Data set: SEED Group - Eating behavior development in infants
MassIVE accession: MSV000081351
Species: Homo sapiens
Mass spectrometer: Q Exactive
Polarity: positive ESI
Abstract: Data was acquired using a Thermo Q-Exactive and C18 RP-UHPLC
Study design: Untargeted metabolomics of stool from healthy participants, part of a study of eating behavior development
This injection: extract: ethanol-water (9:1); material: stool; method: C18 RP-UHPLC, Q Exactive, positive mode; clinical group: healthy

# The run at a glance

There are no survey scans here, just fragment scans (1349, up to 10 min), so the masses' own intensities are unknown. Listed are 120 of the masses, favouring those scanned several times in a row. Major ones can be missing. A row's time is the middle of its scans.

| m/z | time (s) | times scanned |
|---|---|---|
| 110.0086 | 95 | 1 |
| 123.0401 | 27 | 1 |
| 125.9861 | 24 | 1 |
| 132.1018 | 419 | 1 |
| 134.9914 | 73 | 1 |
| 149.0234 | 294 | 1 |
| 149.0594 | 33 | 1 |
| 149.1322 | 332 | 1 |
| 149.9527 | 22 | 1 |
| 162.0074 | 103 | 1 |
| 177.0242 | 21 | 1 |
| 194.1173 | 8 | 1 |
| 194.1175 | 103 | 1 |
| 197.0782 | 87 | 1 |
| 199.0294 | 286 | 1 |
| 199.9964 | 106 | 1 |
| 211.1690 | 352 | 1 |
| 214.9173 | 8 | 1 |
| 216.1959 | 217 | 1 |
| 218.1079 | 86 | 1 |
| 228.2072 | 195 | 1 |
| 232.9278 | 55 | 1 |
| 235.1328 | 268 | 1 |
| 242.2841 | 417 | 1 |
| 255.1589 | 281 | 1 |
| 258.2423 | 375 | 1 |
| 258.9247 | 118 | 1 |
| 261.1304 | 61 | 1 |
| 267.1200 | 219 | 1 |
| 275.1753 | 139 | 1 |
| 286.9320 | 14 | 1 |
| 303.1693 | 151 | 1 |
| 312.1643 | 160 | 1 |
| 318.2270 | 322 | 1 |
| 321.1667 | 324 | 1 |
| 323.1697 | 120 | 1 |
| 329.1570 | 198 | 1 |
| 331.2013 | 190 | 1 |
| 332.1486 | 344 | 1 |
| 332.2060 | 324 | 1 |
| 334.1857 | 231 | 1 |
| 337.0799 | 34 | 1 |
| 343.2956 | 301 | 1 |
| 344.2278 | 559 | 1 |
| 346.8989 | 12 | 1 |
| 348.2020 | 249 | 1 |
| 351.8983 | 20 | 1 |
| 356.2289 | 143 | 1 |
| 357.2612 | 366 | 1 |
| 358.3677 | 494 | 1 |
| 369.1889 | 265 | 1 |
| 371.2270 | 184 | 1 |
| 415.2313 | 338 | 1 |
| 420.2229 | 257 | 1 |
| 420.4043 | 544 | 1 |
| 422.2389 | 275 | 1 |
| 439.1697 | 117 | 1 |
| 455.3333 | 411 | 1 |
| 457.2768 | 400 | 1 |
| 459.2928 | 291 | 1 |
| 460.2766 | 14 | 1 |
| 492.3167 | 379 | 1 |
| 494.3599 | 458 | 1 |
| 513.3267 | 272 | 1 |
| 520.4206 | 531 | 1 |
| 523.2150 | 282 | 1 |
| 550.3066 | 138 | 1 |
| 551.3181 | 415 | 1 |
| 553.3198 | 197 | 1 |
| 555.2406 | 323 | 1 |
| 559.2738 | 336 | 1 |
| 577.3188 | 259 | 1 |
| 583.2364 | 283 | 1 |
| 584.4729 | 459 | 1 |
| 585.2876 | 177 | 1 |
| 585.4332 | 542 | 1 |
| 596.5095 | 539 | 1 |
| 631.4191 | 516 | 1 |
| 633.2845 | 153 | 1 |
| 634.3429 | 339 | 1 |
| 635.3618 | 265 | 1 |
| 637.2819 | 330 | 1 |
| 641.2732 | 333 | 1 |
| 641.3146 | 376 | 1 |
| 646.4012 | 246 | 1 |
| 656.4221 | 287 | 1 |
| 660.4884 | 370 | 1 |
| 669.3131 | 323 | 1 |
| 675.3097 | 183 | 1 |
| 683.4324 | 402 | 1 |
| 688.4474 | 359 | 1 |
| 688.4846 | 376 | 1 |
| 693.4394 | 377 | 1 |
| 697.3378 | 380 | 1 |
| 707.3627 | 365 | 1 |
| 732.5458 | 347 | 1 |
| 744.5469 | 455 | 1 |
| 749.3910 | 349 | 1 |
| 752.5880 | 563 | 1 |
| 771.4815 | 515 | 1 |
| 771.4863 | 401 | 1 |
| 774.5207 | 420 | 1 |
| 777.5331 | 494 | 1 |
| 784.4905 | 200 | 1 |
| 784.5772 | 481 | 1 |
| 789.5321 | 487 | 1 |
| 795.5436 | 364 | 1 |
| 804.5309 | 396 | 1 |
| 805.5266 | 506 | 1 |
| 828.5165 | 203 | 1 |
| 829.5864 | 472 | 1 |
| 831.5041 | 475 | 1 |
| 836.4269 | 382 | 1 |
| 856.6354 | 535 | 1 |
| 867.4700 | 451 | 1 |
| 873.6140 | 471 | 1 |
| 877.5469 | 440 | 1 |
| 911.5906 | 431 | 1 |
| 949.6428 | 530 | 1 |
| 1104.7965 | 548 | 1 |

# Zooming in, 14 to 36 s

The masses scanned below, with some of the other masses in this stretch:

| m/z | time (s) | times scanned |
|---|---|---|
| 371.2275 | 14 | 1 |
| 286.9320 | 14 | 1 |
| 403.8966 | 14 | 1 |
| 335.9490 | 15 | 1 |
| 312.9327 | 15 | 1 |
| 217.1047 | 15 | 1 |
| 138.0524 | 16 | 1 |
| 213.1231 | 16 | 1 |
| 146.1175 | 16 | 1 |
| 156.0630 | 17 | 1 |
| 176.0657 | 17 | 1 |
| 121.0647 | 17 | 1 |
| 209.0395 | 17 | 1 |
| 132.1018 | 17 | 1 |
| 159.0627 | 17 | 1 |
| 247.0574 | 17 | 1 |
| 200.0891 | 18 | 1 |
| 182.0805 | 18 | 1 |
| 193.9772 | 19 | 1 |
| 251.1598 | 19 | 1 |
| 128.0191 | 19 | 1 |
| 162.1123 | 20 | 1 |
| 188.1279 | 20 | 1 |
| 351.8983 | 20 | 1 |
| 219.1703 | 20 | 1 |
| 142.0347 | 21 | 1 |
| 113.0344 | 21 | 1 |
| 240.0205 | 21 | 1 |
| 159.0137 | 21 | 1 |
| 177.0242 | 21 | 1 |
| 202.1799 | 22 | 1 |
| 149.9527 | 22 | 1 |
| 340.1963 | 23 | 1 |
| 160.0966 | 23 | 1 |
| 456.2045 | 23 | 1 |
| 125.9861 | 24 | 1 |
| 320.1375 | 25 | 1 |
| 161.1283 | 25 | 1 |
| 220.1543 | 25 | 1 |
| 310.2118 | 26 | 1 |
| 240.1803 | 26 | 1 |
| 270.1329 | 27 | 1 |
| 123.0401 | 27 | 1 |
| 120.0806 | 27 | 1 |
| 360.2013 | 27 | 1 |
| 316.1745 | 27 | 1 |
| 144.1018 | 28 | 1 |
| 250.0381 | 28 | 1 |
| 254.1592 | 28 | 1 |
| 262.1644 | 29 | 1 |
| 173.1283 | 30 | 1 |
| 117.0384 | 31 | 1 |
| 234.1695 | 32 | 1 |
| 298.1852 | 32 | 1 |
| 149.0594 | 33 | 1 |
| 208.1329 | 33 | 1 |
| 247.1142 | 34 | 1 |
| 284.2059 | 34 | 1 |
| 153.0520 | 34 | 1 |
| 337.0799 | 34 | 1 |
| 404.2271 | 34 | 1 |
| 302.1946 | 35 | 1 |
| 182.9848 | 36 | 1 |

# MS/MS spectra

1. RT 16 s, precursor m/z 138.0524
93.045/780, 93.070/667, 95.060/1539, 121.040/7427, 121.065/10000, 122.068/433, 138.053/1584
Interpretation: Tentative composition C5H9NNaO2+. May be an in-source fragment. Much of the strong signal is not assigned to this ion.

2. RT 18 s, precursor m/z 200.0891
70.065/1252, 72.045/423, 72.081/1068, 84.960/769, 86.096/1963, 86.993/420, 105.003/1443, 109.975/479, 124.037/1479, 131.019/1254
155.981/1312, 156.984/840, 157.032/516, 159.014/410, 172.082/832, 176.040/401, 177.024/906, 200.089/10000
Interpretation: Composition C7H15NNaO4+; not identified further. This ion alone may not settle the call.

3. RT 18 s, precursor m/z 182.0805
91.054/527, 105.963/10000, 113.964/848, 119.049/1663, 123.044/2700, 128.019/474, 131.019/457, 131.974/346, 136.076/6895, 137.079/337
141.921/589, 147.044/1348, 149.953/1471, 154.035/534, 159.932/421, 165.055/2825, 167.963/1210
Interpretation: Composition C9H12NO3+; not identified further.
Fragment ions: 165.055: C9H9O3+ (loss of NH3); 147.044: C9H7O2+ (loss of H2O + NH3); 136.076: C8H10NO+ (loss of CH2O2); 123.044: C7H7O2+ (loss of C2H5NO); 119.049: C8H7O+ (loss of CH5NO2); 91.054: C7H7+ (loss of C2H5NO3)

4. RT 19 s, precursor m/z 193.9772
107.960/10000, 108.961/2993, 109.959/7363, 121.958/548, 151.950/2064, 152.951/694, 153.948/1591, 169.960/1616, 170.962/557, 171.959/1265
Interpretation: Reads as inorganic or metal-containing ion.

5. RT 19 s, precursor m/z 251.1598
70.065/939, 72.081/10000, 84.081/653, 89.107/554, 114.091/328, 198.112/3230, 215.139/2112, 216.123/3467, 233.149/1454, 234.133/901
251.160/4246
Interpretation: Ion C10H23N2O5+, likely [M+H]+ of C10H22N2O5; structure open.
Fragment ions: 251.160: precursor; 234.133: C10H20NO5+ (loss of NH3); 233.149: C10H21N2O4+ (loss of H2O); 216.123: C10H18NO4+ (loss of H2O + NH3); 215.139: C10H19N2O3+ (loss of 2 H2O); 198.112: C10H16NO3+ (loss of 2 H2O + NH3); 89.107: C4H13N2+ (loss of C6H10O5); 84.081: C5H10N+ (loss of C5H13NO5); 72.081: C4H10N+ (loss of C6H13NO5); 70.065: C4H8N+ (loss of C6H15NO5)
Candidates for C10H22N2O5 [M+H]+, with the chance of each: NCCCCNCC(=O)C(O)C(O)C(O)CO (in silico), p=0.05; NCCCCNC1C(O)OC(CO)C(O)C1O (in silico), p=0.04; NCCCCNCC1(O)OC(CO)C(O)C1O (in silico), p=0.04; NCCCCNC(C=O)C(O)C(O)C(O)CO (in silico), p=0.03; other, p=0.84

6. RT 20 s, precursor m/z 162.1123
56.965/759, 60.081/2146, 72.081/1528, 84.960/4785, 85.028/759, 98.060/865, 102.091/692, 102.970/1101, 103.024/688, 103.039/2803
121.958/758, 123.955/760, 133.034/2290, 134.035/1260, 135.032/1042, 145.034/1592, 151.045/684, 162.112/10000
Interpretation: Composition C7H16NO3+; not identified further.

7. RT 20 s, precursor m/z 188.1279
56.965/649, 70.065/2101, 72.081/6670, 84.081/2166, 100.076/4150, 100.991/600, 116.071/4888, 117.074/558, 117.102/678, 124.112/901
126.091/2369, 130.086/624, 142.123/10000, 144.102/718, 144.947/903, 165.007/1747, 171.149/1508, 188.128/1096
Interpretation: Ion C9H18NO3+, likely [M+H]+ of C9H17NO3; structure open.
Fragment ions: 188.128: precursor; 144.102: C7H14NO2+ (loss of C2H4O); 142.123: C8H16NO+ (loss of CH2O2); 130.086: C6H12NO2+ (loss of C3H6O); 126.091: C7H12NO+ (loss of C2H6O2); 124.112: C8H14N+ (loss of CH2O2 + H2O); 116.071: C5H10NO2+ (loss of C4H8O); 100.076: C5H10NO+ (loss of C4H8O2); 84.081: C5H10N+ (loss of C4H8O3); 72.081: C4H10N+ (loss of C5H8O3); 70.065: C4H8N+ (loss of C5H10O3)

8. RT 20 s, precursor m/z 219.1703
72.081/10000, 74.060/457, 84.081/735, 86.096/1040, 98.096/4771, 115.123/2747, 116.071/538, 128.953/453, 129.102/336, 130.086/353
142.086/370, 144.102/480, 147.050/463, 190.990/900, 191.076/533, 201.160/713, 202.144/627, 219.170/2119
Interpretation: Composition C10H23N2O3+; not identified further.
Fragment ions: 219.170: precursor; 202.144: C10H20NO3+ (loss of NH3); 201.160: C10H21N2O2+ (loss of H2O); 144.102: C7H14NO2+ (loss of C3H9NO); 116.071: C5H10NO2+ (loss of C5H13NO); 115.123: C6H15N2+ (loss of C4H8O3); 98.096: C6H12N+ (loss of C4H11NO3); 86.096: C5H12N+ (loss of C5H11NO3); 84.081: C5H10N+ (loss of C5H13NO3); 74.060: C3H8NO+ (loss of C7H15NO2); 72.081: C4H10N+ (loss of C6H13NO3)

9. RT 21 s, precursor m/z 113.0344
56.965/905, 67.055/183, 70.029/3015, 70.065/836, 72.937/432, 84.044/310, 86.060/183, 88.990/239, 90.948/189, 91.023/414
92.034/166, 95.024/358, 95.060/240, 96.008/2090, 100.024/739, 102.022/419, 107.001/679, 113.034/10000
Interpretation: Ion C4H5N2O2+, likely [M+H]+ of C4H4N2O2; structure open.
Fragment ions: 113.034: precursor; 96.008: C4H2NO2+ (loss of NH3); 95.024: C4H3N2O+ (loss of H2O); 70.029: C3H4NO+ (loss of HNCO)
Candidates for C4H4N2O2 [M+H]+, with the chance of each: Uracil, O=c1cc[nH]c(=O)[nH]1, p=0.50; 4-iminooxazin-3-one, N=c1cco[nH]c1=O, p=0.03; other, p=0.47

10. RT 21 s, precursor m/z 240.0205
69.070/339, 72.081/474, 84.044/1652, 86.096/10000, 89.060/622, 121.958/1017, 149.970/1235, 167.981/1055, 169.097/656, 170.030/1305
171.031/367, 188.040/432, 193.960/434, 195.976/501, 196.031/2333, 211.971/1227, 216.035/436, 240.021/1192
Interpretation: Precursor loses CO2 to 196.031. No confident formula. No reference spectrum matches.

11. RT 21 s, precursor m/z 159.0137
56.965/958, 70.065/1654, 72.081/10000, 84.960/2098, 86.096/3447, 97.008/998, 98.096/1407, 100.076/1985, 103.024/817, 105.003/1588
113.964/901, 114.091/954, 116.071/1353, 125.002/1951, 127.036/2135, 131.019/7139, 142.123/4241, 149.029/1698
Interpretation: Precursor loses CO to 131.019. No confident formula. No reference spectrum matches.

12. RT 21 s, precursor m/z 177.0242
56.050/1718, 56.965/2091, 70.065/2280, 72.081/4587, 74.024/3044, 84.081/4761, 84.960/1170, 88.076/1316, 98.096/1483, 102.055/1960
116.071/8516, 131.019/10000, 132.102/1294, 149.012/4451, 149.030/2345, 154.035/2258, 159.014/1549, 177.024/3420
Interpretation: Precursor loses H2O to 159.014, CO to 149.030, CH2O2 to 131.019. No confident formula. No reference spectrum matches.

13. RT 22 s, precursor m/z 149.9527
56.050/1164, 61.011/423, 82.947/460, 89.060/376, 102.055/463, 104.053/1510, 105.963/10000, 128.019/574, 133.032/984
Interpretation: Precursor loses CO2 to 105.963. No confident formula. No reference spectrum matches.

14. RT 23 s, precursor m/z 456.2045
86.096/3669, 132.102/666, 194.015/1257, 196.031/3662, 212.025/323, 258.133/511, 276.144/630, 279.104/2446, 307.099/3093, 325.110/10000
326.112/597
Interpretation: Tentative composition C18H34NO12+. A better scan would help confirm this. Much of the strong signal is not assigned to this ion.

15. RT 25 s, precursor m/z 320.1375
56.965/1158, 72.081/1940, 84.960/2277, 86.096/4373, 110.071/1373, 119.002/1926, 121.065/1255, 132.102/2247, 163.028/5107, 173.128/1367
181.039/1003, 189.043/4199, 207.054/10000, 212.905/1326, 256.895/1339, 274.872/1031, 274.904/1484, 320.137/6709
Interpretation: Small ions: 132.102 C6H14NO2+, 121.065 C8H9O+, 110.071 C5H8N3+, 86.096 C5H12N+, 72.081 C4H10N+. Often a marker: 86.096 (leucine or isoleucine immonium); isomers are possible. No confident formula. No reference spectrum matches.

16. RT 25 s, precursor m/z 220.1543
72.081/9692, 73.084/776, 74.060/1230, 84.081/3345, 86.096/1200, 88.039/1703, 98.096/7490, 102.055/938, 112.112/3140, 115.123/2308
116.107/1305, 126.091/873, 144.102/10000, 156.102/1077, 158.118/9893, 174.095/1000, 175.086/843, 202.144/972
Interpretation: Composition C10H22NO4+; not identified further.
Fragment ions: 202.144: C10H20NO3+ (loss of H2O); 158.118: C8H16NO2+ (loss of C2H6O2); 156.102: C8H14NO2+; 144.102: C7H14NO2+ (loss of C3H8O2); 126.091: C7H12NO+; 116.107: C6H14NO+ (loss of C4H8O3); 112.112: C7H14N+ (loss of C3H8O4); 102.055: C4H8NO2+ (loss of C6H14O2); 98.096: C6H12N+ (loss of C4H10O4); 88.039: C3H6NO2+ (loss of C7H16O2); 86.096: C5H12N+ (loss of C5H10O4); 84.081: C5H10N+ (loss of C5H12O4); 74.060: C3H8NO+ (loss of C7H14O3); 72.081: C4H10N+ (loss of C6H12O4)

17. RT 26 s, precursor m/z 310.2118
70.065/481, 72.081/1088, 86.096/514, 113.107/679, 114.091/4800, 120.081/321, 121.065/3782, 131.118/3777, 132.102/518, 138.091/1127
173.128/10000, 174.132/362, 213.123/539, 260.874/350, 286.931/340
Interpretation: Ion C16H28N3O3+, likely [M+H]+ of C16H27N3O3; structure open. A better scan would help confirm this.
Fragment ions: 213.123: C10H17N2O3+ (loss of C6H11N); 173.128: C8H17N2O2+ (loss of C8H11NO); 138.091: C8H12NO+ (loss of C8H16N2O2); 132.102: C6H14NO2+ (loss of C10H14N2O); 131.118: C6H15N2O+ (loss of C10H13NO2); 121.065: C8H9O+ (loss of C8H19N3O2); 114.091: C6H12NO+ (loss of C10H16N2O2); 113.107: C6H13N2+ (loss of C10H15NO3); 86.096: C5H12N+; 72.081: C4H10N+; 70.065: C4H8N+

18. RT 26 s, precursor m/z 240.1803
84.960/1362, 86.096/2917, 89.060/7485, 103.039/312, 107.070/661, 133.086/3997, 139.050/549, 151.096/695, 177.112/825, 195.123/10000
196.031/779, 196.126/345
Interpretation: Composition C10H26NO5+; not identified further. Class: Organooxygen compounds.
Fragment ions: 195.123: C8H19O5+ (loss of C2H7N); 177.112: C8H17O4+; 151.096: C6H15O4+ (loss of C4H11NO); 107.070: C4H11O3+ (loss of C6H15NO2); 89.060: C4H9O2+

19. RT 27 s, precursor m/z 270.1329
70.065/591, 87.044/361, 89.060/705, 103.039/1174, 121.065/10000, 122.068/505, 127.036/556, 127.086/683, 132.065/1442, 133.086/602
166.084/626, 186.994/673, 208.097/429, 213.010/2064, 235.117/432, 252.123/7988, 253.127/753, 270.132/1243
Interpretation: Ion C13H20NO5+, likely [M+H]+ of C13H19NO5; structure open.
Fragment ions: 270.132: precursor; 252.123: C13H18NO4+ (loss of H2O); 208.097: C11H14NO3+ (loss of C2H6O2); 132.065: C5H10NO3+ (loss of C8H10O2); 121.065: C8H9O+ (loss of C5H11NO4); 103.039: C4H7O3+ (loss of C9H13NO2); 89.060: C4H9O2+ (loss of C9H11NO3); 70.065: C4H8N+

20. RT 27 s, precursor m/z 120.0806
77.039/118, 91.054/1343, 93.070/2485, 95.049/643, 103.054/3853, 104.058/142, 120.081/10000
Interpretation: Composition C8H10N+; not identified further.
Fragment ions: 120.081: precursor; 103.054: C8H7+ (loss of NH3); 93.070: C7H9+ (loss of HCN); 91.054: C7H7+ (loss of CH3N)

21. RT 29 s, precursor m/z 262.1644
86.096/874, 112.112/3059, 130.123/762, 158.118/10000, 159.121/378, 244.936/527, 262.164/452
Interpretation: Ion C12H24NO5+, likely [M+H]+ of C12H23NO5; structure open. Class: Carboxylic acids and derivatives.
Fragment ions: 262.164: precursor; 158.118: C8H16NO2+ (loss of C4H8O3); 130.123: C7H16NO+ (loss of C5H8O4); 112.112: C7H14N+ (loss of C5H10O5); 86.096: C5H12N+ (loss of C7H12O5)

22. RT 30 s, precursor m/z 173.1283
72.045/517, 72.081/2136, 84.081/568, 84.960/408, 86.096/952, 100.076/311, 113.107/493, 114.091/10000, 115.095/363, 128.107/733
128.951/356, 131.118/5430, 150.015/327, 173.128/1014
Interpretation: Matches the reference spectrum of N-(4-acetamidobutyl)acetamide. Formula C8H16N2O2, ion [M+H]+, structure CC(=O)NCCCCNC(C)=O.
Fragment ions: 173.128: precursor; 131.118: C6H15N2O+ (loss of C2H2O); 128.107: C7H14NO+ (loss of CH3NO); 114.091: C6H12NO+ (*CCCCNC(C)=O); 113.107: C6H13N2+ (loss of C2H4O2); 86.096: C5H12N+ (loss of C3H5NO2); 84.081: C5H10N+ (loss of C3H7NO2); 72.081: C4H10N+ (loss of C4H7NO2); 72.045: C3H6NO+ (loss of C5H11NO)

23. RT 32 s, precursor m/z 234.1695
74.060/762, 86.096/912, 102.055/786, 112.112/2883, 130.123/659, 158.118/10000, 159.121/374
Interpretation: Composition C11H24NO4+; not identified further.
Fragment ions: 158.118: C8H16NO2+ (loss of C3H8O2); 130.123: C7H16NO+ (loss of C4H8O3); 112.112: C7H14N+ (loss of C4H10O4); 102.055: C4H8NO2+ (loss of C7H16O2); 86.096: C5H12N+ (loss of C6H12O4); 74.060: C3H8NO+ (loss of C8H16O3)

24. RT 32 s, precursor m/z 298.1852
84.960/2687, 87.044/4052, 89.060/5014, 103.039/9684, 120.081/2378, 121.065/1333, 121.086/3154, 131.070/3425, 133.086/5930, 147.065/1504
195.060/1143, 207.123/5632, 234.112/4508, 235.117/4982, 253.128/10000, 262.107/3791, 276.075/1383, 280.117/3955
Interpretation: Composition C12H28NO7+; not identified further.
Fragment ions: 253.128: C10H21O7+ (loss of C2H7N); 235.117: C10H19O6+; 207.123: C9H19O5+ (loss of C3H9NO2); 147.065: C6H11O4+; 131.070: C6H11O3+; 121.086: C5H13O3+ (loss of C7H15NO4); 121.065: C8H9O+; 103.039: C4H7O3+; 89.060: C4H9O2+; 87.044: C4H7O2+

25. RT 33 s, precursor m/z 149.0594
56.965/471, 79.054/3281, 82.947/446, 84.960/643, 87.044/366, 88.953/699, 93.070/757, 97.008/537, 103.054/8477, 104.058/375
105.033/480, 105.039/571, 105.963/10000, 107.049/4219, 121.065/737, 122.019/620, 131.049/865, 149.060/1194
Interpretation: Ion C9H9O2+, likely [M+H]+ of C9H8O2; structure open.
Fragment ions: 149.060: precursor; 131.049: C9H7O+ (loss of H2O); 121.065: C8H9O+ (loss of CO); 107.049: C7H7O+ (loss of C2H2O); 105.033: C7H5O+ (loss of C2H4O); 103.054: C8H7+ (loss of CH2O2); 93.070: C7H9+ (loss of C2O2); 79.054: C6H7+ (loss of C3H2O2)

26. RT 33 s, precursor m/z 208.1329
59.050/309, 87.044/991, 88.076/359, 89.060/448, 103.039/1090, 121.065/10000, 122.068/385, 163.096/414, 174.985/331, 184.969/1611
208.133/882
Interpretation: Composition C12H18NO2+; not identified further.
Fragment ions: 208.133: precursor; 121.065: C8H9O+ (loss of C4H9NO); 87.044: C4H7O2+ (loss of C8H11N)

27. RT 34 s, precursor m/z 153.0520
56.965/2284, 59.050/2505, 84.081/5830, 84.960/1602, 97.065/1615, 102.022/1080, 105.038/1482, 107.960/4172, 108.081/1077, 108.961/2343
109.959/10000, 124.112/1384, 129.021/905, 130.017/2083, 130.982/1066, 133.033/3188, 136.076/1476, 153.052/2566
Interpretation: Small ions: 97.065 C6H9O+, 59.050 C3H7O+. No confident formula. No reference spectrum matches.

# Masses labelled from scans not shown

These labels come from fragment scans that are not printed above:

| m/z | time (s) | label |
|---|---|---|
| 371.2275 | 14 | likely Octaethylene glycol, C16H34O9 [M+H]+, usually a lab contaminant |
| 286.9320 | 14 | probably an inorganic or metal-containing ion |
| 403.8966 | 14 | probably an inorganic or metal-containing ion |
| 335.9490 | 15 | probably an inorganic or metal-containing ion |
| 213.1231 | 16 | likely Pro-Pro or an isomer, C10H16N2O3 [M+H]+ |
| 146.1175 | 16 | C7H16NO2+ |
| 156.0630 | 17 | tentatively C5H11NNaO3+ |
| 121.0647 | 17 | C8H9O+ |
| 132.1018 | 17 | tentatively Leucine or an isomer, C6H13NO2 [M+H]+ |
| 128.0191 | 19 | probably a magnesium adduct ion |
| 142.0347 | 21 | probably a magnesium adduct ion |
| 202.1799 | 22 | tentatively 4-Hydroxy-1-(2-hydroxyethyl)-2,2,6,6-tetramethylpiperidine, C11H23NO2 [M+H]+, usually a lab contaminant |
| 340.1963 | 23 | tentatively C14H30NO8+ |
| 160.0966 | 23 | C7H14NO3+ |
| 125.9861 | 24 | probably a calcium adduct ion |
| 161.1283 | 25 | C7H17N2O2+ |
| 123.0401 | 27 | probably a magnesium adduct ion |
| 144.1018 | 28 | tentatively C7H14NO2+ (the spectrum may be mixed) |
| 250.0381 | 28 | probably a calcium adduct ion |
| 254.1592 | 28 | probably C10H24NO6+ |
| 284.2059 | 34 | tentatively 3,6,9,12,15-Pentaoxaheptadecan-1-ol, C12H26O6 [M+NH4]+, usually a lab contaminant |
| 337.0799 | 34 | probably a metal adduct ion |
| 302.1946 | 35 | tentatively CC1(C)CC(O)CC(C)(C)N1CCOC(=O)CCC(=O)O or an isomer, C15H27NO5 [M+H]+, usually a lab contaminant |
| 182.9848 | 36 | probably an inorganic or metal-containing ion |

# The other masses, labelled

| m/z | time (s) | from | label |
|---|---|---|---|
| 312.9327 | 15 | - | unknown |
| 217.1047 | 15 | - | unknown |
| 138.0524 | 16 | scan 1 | tentatively C5H9NNaO2+ (the spectrum may be mixed) |
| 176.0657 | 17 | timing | probably [M+2Na-H]+ of the molecule that gives 132.1018 (tentatively Leucine or an isomer) |
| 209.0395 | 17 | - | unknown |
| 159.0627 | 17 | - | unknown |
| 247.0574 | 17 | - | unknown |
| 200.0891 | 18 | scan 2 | probably C7H15NNaO4+ |
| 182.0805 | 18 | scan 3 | C9H12NO3+ |
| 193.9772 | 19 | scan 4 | probably an inorganic or metal-containing ion |
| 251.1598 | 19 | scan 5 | probably C10H22N2O5 [M+H]+ |
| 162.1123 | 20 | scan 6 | probably C7H16NO3+ |
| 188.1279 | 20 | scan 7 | probably C9H17NO3 [M+H]+ |
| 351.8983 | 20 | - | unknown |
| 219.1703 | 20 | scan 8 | C10H23N2O3+ |
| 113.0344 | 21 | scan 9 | probably C4H4N2O2 [M+H]+ |
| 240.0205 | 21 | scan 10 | unknown |
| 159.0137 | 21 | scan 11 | unknown |
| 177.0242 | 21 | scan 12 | unknown |
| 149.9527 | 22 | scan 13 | unknown |
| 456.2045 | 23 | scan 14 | tentatively C18H34NO12+ (the spectrum may be mixed) |
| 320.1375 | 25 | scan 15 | unknown |
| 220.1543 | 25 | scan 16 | C10H22NO4+ |
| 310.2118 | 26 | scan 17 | probably C16H27N3O3 [M+H]+ |
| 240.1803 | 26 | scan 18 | C10H26NO5+ |
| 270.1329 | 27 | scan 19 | probably C13H19NO5 [M+H]+ |
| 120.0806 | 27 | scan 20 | C8H10N+ |
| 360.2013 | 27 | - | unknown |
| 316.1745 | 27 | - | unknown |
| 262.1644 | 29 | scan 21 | probably C12H23NO5 [M+H]+ |
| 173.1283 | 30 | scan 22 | putatively N-(4-acetamidobutyl)acetamide, C8H16N2O2 [M+H]+ |
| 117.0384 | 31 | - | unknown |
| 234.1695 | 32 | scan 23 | C11H24NO4+ |
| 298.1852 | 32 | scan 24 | C12H28NO7+ |
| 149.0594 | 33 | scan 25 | probably C9H8O2 [M+H]+ |
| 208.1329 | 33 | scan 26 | C12H18NO2+ |
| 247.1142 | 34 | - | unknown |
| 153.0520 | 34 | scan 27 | unknown |
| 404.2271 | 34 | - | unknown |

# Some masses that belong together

- At 17 s, 2 masses probably come from one molecule, tentatively Leucine or an isomer (C6H13NO2): 132.1018 [M+H]+ and 176.0657 [M+2Na-H]+.